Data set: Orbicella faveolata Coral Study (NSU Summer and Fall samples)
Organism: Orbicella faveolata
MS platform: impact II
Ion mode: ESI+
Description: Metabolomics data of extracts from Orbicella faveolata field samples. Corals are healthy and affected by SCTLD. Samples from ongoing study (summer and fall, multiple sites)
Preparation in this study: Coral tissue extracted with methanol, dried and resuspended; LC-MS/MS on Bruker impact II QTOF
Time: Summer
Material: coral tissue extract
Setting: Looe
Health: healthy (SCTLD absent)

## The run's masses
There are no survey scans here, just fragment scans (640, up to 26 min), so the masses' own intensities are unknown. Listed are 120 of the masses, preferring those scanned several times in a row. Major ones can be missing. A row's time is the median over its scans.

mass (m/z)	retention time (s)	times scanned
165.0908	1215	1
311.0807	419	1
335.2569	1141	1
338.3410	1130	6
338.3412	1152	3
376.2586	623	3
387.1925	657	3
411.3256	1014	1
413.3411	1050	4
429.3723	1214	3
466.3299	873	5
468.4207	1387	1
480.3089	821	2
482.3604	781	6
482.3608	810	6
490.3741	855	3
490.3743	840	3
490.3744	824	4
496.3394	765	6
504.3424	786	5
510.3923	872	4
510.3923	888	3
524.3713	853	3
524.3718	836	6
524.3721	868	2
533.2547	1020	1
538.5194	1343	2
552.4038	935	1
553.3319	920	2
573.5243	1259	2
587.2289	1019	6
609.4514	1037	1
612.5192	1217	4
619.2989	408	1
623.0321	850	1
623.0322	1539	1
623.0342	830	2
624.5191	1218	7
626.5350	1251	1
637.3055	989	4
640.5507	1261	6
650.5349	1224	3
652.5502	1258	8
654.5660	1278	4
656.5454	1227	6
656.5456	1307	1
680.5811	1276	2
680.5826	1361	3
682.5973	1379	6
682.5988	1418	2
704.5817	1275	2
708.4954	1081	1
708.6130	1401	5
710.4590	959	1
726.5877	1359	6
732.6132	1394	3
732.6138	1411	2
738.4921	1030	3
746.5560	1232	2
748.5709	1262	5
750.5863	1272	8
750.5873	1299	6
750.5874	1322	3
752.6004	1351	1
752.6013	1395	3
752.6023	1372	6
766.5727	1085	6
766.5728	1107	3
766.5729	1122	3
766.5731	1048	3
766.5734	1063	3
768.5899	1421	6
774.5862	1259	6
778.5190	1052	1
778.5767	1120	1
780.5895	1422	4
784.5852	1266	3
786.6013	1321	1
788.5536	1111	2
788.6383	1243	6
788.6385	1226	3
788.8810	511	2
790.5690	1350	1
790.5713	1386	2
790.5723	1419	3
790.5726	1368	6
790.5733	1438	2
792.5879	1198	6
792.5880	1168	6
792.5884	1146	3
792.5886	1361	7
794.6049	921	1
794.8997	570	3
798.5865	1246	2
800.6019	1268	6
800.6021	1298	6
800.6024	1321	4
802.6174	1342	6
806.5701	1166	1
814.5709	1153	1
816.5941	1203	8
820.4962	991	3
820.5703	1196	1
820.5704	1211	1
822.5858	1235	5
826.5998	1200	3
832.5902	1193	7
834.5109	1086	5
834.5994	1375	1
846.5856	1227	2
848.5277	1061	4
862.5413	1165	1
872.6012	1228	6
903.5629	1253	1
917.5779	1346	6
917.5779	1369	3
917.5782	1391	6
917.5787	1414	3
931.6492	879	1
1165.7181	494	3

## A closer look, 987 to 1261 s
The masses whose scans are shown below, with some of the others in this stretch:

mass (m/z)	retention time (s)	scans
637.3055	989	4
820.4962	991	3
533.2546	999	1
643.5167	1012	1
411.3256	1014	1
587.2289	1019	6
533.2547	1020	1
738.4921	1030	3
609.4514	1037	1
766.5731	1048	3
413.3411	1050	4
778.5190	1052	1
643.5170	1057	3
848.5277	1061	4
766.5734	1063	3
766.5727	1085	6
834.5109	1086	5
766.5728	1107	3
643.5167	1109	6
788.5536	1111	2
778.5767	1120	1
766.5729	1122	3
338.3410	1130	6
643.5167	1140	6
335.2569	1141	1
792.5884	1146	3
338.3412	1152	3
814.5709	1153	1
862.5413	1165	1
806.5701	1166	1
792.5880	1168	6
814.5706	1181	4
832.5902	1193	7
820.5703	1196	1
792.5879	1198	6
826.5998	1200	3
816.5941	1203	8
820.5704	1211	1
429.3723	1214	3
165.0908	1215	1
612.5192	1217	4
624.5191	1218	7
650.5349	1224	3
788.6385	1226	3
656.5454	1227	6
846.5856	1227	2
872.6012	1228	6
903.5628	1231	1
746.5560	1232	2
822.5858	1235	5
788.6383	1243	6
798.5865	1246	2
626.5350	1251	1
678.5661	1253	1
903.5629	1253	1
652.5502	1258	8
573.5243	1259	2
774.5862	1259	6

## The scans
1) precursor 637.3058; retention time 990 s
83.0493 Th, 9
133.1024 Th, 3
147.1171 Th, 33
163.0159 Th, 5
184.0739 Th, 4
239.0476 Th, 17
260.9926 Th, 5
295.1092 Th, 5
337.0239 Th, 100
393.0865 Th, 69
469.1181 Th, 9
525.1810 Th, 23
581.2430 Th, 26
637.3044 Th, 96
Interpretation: Tentatively CC(C)(C)c1ccc(OP2(=O)OCC3(CO2)COP(=O)(Oc2ccc(C(C)(C)C)cc2C(C)(C)C)OC3)c(C(C)(C)C)c1 (C33H50O8P2, [M+H]+). Confidence 0.63.
Peak assignments: 83.0493 C5H7O+; 147.1171 C11H15+; 163.0159 C5H8O4P+; 239.0476 C11H12O4P+; 260.9926 C5H11O8P2+; 337.0239 C11H15O8P2+; 393.0865 C15H23O8P2+; 469.1181 C21H27O8P2+; 525.1810 C25H35O8P2+; 581.2430 C29H43O8P2+ loss of C4H8; 637.3044 precursor
Structure candidates for C33H50O8P2 [M+H]+, most likely first: 0.63 CC(C)(C)c1ccc(OP2(=O)OCC3(CO2)COP(=O)(Oc2ccc(C(C)(C)C)cc2C(C)(C)C)OC3)c(C(C)(C)C)c1; 0.37 not listed

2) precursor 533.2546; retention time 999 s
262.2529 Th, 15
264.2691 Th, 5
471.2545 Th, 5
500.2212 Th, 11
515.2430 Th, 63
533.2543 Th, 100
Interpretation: C33H33N4O3+; most likely C33H32N4O3 as [M+H]+. No structure assigned. Confidence 0.75. Likely class: Tetrapyrroles and derivatives. A better scan would help confirm this.
Peak assignments: 471.2545 C32H31N4+ loss of CH2O3; 500.2212 C32H28N4O2+•; 515.2430 C33H31N4O2+ loss of H2O; 533.2543 precursor

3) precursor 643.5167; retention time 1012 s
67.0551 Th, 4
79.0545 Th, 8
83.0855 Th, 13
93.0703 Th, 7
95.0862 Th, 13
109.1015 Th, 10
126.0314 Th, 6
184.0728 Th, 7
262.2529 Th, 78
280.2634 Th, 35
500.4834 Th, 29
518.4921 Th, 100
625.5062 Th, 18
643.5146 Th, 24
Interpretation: C36H72N2O5P+; most likely C36H71N2O5P as [M+H]+. No structure assigned. Confidence 0.72.
Peak assignments: 67.0551 C5H7+; 79.0545 C6H7+; 83.0855 C6H11+; 93.0703 C7H9+; 95.0862 C7H11+; 109.1015 C8H13+; 126.0314 C2H9NO3P+; 262.2529 C18H32N+; 280.2634 C18H34NO+; 500.4834 C34H62NO+; 518.4921 C34H64NO2+; 625.5062 C36H70N2O4P+ loss of H2O; 643.5146 precursor
Structure candidates for C36H71N2O5P [M+H]+, most likely first: 0.57 CCCCCCCCCC=CCCC=CC(O)C(COP(=O)(O)CCN)NC(=O)CCCCCCCCCCCCCCC; 0.43 not listed

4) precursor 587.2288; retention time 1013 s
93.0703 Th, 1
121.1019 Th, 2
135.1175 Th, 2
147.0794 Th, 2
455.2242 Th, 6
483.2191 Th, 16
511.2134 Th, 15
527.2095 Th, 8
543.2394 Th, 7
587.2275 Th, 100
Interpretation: Losses from the precursor: CO2 to 543.2394, C2H4O2 to 527.2095. By mass alone: 135.1175 C10H15+, 121.1019 C9H13+, 93.0703 C7H9+. Tentative formulas, best first: C34H35O9+, score 0.11; C25H40NaO14+, score 0.09. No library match.

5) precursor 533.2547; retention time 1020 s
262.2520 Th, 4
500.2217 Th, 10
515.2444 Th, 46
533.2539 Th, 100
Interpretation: C33H33N4O3+; most likely C33H32N4O3 as [M+H]+. No structure assigned. Confidence 0.75. Likely class: Tetrapyrroles and derivatives. A better scan would help confirm this.
Peak assignments: 500.2217 C32H28N4O2+•; 515.2444 C33H31N4O2+ loss of H2O; 533.2539 precursor

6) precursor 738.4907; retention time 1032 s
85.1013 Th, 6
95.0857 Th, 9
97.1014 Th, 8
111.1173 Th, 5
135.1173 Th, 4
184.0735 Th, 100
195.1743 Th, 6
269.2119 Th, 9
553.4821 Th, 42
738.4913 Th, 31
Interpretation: By mass alone: 111.1173 C8H15+, 97.1014 C7H13+, 95.0857 C7H11+, 85.1013 C6H13+. Tentative formulas, best first: C37H73NO11P+, score 0.23. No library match.

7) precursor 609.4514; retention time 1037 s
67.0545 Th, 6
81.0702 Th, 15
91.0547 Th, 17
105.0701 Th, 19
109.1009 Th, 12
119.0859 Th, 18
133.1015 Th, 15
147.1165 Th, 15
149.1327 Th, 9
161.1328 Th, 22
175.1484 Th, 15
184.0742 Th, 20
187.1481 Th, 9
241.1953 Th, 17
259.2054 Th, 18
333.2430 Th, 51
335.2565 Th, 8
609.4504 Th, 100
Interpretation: Tentative formulas, best first: C39H61O5+, score 0.68. Top candidate: [M+H]+ of C39H60O5. If C39H61O5+: peaks explained: 333.2430 C21H33O3+, 259.2054 C18H27O+, 241.1953 C18H25+, 187.1481 C14H19+, 175.1484 C13H19+, 161.1328 C12H17+, 149.1327 C11H17+, 147.1165 C11H15+, 133.1015 C10H13+, 119.0859 C9H11+, 109.1009 C8H13+, 105.0701 C8H9+, 91.0547 C7H7+, 81.0702 C6H9+, 67.0545 C5H7+. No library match.

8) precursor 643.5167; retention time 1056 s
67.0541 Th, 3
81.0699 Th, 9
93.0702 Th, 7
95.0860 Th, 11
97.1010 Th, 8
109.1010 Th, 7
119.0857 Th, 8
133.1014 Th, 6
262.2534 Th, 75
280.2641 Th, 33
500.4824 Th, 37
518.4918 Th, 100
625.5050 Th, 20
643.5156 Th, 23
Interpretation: C36H72N2O5P+; most likely C36H71N2O5P as [M+H]+. No structure assigned. Confidence 0.73.
Peak assignments: 81.0699 C6H9+; 93.0702 C7H9+; 95.0860 C7H11+; 97.1010 C7H13+; 109.1010 C8H13+; 119.0857 C9H11+; 133.1014 C10H13+; 262.2534 C18H32N+; 280.2641 C18H34NO+; 500.4824 C34H62NO+; 518.4918 C34H64NO2+; 625.5050 C36H70N2O4P+ loss of H2O; 643.5156 precursor
Structure candidates for C36H71N2O5P [M+H]+, most likely first: 0.57 CCCCCCCCCC=CCCC=CC(O)C(COP(=O)(O)CCN)NC(=O)CCCCCCCCCCCCCCC; 0.43 not listed

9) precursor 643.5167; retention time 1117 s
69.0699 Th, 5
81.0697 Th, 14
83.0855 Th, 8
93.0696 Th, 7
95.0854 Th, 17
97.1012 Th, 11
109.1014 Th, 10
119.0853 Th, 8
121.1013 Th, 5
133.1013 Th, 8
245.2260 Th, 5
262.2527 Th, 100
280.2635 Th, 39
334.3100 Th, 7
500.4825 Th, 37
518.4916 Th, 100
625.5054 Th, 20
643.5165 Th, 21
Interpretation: C36H72N2O5P+; most likely C36H71N2O5P as [M+H]+. No structure assigned. Confidence 0.73.
Peak assignments: 69.0699 C5H9+; 81.0697 C6H9+; 83.0855 C6H11+; 93.0696 C7H9+; 95.0854 C7H11+; 97.1012 C7H13+; 109.1014 C8H13+; 119.0853 C9H11+; 121.1013 C9H13+; 133.1013 C10H13+; 245.2260 C18H29+; 262.2527 C18H32N+; 280.2635 C18H34NO+; 334.3100 C22H40NO+; 500.4825 C34H62NO+; 518.4916 C34H64NO2+; 625.5054 C36H70N2O4P+ loss of H2O; 643.5165 precursor
Structure candidates for C36H71N2O5P [M+H]+, most likely first: 0.57 CCCCCCCCCC=CCCC=CC(O)C(COP(=O)(O)CCN)NC(=O)CCCCCCCCCCCCCCC; 0.43 not listed

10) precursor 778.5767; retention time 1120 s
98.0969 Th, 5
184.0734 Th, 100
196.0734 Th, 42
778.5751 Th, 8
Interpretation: C45H81NO7P+; most likely C45H80NO7P as [M+H]+. No structure assigned. Confidence 0.77.
Peak assignments: 98.0969 C6H12N+; 196.0734 C6H15NO4P+; 778.5751 precursor

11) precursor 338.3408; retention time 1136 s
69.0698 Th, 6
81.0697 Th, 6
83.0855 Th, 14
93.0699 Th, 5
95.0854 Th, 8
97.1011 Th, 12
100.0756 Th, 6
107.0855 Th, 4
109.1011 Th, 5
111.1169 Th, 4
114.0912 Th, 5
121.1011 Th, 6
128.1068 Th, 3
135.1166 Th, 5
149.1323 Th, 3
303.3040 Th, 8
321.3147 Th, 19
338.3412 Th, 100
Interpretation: C22H44NO+; most likely C22H43NO as [M+H]+. No structure assigned. Confidence 0.95.
Peak assignments: 69.0698 C5H9+; 81.0697 C6H9+; 83.0855 C6H11+; 93.0699 C7H9+; 95.0854 C7H11+; 97.1011 C7H13+; 100.0756 C5H10NO+; 107.0855 C8H11+; 109.1011 C8H13+; 111.1169 C8H15+; 114.0912 C6H12NO+; 121.1011 C9H13+; 128.1068 C7H14NO+; 135.1166 C10H15+; 149.1323 C11H17+; 303.3040 C22H39+ loss of H2O + NH3; 321.3147 C22H41O+ loss of NH3; 338.3412 precursor

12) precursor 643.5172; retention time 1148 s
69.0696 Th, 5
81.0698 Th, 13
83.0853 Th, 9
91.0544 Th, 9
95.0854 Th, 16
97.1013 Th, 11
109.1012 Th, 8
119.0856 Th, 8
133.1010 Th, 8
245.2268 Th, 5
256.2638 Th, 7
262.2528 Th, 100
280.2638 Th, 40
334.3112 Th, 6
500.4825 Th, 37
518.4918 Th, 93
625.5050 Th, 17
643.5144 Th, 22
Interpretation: C36H72N2O5P+; most likely C36H71N2O5P as [M+H]+. No structure assigned. Confidence 0.73.
Peak assignments: 69.0696 C5H9+; 81.0698 C6H9+; 83.0853 C6H11+; 91.0544 C7H7+; 95.0854 C7H11+; 97.1013 C7H13+; 109.1012 C8H13+; 119.0856 C9H11+; 133.1010 C10H13+; 245.2268 C18H29+; 256.2638 C16H34NO+; 262.2528 C18H32N+; 280.2638 C18H34NO+; 334.3112 C22H40NO+; 500.4825 C34H62NO+; 518.4918 C34H64NO2+; 625.5050 C36H70N2O4P+ loss of H2O; 643.5144 precursor
Structure candidates for C36H71N2O5P [M+H]+, most likely first: 0.57 CCCCCCCCCC=CCCC=CC(O)C(COP(=O)(O)CCN)NC(=O)CCCCCCCCCCCCCCC; 0.43 not listed

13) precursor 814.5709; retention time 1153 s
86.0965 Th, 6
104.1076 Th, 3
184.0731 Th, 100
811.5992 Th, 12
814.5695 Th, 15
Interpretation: Ion formula probably C46H82NNaO7P+. This spectrum alone may not be enough to confirm it. Confidence 0.52.
Peak assignments: 86.0965 C5H12N+; 814.5695 precursor

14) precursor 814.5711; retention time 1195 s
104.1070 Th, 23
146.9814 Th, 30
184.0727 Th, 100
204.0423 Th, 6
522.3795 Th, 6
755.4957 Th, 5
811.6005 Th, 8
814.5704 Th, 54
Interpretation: Ion formula probably C46H82NNaO7P+. Confidence 0.85. Likely class: Glycerophospholipids. A better scan would help confirm this.
Peak assignments: 104.1070 C5H14NO+; 146.9814 C2H5NaO4P+; 755.4957 C43H73NaO7P+ loss of C3H9N; 814.5704 precursor

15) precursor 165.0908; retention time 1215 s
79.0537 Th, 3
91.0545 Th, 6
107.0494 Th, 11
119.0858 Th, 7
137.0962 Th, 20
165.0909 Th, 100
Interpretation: C10H13O2+; most likely C10H12O2 as [M+H]+. No structure assigned. Confidence 0.78.
Peak assignments: 79.0537 C6H7+ loss of C4H6O2; 91.0545 C7H7+ loss of C3H6O2; 107.0494 C7H7O+ loss of C3H6O; 119.0858 C9H11+ loss of CH2O2; 137.0962 C9H13O+ loss of CO; 165.0909 precursor

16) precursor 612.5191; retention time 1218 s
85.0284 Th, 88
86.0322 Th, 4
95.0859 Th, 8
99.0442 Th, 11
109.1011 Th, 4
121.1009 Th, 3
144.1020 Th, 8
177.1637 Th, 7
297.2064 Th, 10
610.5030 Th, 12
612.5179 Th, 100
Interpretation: Tentative formulas, best first: C36H70NO6+, score 0.89. If C36H70NO6+: peaks explained: 297.2064 C17H29O4+, 177.1637 C13H21+, 109.1011 C8H13+, 99.0442 C5H7O2+, 95.0859 C7H11+, 85.0284 C4H5O2+. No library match.

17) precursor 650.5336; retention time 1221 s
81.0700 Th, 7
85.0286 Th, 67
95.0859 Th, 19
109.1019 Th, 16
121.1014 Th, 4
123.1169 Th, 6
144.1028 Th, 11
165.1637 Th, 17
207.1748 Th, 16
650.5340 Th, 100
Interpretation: Tentative formulas, best first: C39H72NO6+, score 0.73. If C39H72NO6+: fragment formulas: 207.1748 C14H23O+, 165.1637 C12H21+, 123.1169 C9H15+, 121.1014 C9H13+, 109.1019 C8H13+, 95.0859 C7H11+, 85.0286 C4H5O2+, 81.0700 C6H9+. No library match.

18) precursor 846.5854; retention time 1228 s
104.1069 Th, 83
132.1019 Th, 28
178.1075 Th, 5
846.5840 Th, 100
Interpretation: Ion formula probably C52H80NO8+.
Peak assignments: 104.1069 C5H14NO+; 132.1019 C6H14NO2+; 178.1075 C7H16NO4+; 846.5840 precursor

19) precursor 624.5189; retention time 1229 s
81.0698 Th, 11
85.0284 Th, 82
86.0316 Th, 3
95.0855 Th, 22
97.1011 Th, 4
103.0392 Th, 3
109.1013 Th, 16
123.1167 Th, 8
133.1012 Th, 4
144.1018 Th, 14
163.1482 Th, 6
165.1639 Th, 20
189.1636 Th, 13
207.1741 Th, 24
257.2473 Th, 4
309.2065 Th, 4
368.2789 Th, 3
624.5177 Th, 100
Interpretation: Tentative formulas, best first: C37H70NO6+, score 0.68. If C37H70NO6+: peaks explained: 368.2789 C21H38NO4+, 309.2065 C18H29O4+, 257.2473 C16H33O2+, 207.1741 C14H23O+, 189.1636 C14H21+, 165.1639 C12H21+, 163.1482 C12H19+, 133.1012 C10H13+, 123.1167 C9H15+, 109.1013 C8H13+, 97.1011 C7H13+, 95.0855 C7H11+, 85.0284 C4H5O2+, 81.0698 C6H9+. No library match.

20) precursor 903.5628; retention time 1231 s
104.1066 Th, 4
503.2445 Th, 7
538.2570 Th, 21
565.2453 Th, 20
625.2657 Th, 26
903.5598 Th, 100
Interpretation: C55H75N4O7+; most likely C55H74N4O7 as [M+H]+. No structure assigned. Confidence 0.74. Likely class: Tetrapyrroles and derivatives.
Peak assignments: 104.1066 C5H14NO+; 565.2453 C33H33N4O5+; 625.2657 C35H37N4O7+; 903.5598 precursor
Structure candidates for C55H74N4O7 [M+H]+, most likely first: 0.59 C=Cc1c(C)c2cc3nc(c4c5nc(cc6[nH]c(cc1[nH]2)c(C)c6CC)C(C)=C5C(=O)OC4(O)C(=O)OC)C(CCC(=O)OCC=C(C)CCCC(C)CCCC(C)CCCC(C)C)C3C; 0.41 not listed

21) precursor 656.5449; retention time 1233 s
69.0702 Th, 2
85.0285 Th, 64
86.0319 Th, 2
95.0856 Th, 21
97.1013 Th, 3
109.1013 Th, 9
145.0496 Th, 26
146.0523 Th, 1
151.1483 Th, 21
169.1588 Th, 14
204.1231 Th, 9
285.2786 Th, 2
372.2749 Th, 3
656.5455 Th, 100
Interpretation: By mass alone: 151.1483 C11H19+, 109.1013 C8H13+, 95.0856 C7H11+, 85.0285 C4H5O2+. No confident formula. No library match.

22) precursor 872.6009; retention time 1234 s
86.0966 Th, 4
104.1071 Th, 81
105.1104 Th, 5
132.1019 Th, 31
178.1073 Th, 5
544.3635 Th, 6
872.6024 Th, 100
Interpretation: Ion formula probably C54H82NO8+.
Peak assignments: 86.0966 C5H12N+; 104.1071 C5H14NO+; 132.1019 C6H14NO2+; 178.1073 C7H16NO4+; 544.3635 C32H50NO6+; 872.6024 precursor

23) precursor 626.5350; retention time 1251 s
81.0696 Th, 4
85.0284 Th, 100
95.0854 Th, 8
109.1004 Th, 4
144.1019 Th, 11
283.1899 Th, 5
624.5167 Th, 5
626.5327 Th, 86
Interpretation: Tentative formulas, best first: C37H72NO6+, score 0.85. If C37H72NO6+: assigned product ions: 283.1899 C16H27O4+, 95.0854 C7H11+, 85.0284 C4H5O2+. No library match.

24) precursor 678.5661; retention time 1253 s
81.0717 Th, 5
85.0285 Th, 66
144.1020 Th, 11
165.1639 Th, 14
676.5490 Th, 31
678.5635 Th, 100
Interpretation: C41H76NO6+; most likely C41H76NO6 as [M]+. No structure assigned. Confidence 0.79.
Peak assignments: 85.0285 C4H5O2+; 144.1020 C7H14NO2+; 165.1639 C12H21+; 678.5635 precursor

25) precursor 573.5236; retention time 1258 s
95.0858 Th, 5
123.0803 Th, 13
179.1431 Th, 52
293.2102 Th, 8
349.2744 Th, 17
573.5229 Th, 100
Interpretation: Tentative formulas, best first: C38H69O3+, score 0.88. Top candidate: [M+H]+ of C38H68O3. If C38H69O3+: peaks explained: 349.2744 C22H37O3+, 293.2102 C18H29O3+, 179.1431 C12H19O+, 123.0803 C8H11O+, 95.0858 C7H11+. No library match.

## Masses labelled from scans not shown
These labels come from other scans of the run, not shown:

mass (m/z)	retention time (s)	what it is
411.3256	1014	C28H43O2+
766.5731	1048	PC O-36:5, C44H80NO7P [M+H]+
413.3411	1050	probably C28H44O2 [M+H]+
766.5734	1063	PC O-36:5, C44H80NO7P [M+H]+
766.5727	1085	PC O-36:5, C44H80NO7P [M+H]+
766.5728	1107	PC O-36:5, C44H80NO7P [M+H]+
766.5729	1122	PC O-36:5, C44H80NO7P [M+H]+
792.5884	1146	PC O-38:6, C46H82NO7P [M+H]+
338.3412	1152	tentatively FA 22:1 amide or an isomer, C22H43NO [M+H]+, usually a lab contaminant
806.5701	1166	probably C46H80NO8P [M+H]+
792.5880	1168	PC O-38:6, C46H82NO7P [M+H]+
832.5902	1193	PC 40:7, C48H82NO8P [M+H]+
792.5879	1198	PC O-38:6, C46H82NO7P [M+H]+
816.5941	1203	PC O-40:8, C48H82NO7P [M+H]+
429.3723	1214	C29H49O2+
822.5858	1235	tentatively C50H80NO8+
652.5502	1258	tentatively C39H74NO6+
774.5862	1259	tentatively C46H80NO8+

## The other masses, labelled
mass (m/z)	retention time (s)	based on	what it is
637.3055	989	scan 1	tentatively CC(C)(C)c1ccc(OP2(=O)OCC3(CO2)COP(=O)(Oc2ccc(C(C)(C)C)cc2C(C)(C)C)OC3)c(C(C)(C)C)c1, C33H50O8P2 [M+H]+, usually a lab contaminant
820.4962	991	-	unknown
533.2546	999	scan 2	probably C33H32N4O3 [M+H]+
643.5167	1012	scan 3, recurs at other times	probably C36H71N2O5P [M+H]+ (perhaps background, or a peak's tail)
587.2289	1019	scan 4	unknown
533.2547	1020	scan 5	probably C33H32N4O3 [M+H]+
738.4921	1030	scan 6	unknown
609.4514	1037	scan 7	unknown
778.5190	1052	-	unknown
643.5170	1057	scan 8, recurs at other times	probably C36H71N2O5P [M+H]+ (perhaps background, or a peak's tail)
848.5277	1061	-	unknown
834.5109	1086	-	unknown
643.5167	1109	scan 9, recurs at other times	probably C36H71N2O5P [M+H]+ (perhaps background, or a peak's tail)
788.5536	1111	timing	probably [M+Na]+ of the molecule that gives 766.5728 (PC O-36:5)
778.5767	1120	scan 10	probably C45H80NO7P [M+H]+
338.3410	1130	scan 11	probably C22H43NO [M+H]+
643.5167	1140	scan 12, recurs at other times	probably C36H71N2O5P [M+H]+ (perhaps background, or a peak's tail)
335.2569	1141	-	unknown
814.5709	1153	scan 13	tentatively C46H82NNaO7P+
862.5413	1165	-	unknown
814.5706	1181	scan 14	tentatively C46H82NNaO7P+
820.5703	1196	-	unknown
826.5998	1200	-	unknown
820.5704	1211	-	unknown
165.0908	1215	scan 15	probably C10H12O2 [M+H]+
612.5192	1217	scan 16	unknown
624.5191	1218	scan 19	unknown
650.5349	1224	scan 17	unknown
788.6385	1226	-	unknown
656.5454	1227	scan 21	unknown
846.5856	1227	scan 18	tentatively C52H80NO8+
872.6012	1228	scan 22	tentatively C54H82NO8+
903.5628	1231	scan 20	probably C55H74N4O7 [M+H]+
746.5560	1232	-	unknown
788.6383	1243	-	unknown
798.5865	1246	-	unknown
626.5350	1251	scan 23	unknown
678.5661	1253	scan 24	probably C41H76NO6 [M]+
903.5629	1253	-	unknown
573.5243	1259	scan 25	unknown

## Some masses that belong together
- At 1107 s, 2 masses probably come from one molecule, PC O-36:5 (C44H80NO7P): 766.5728 [M+H]+ and 788.5536 [M+Na]+.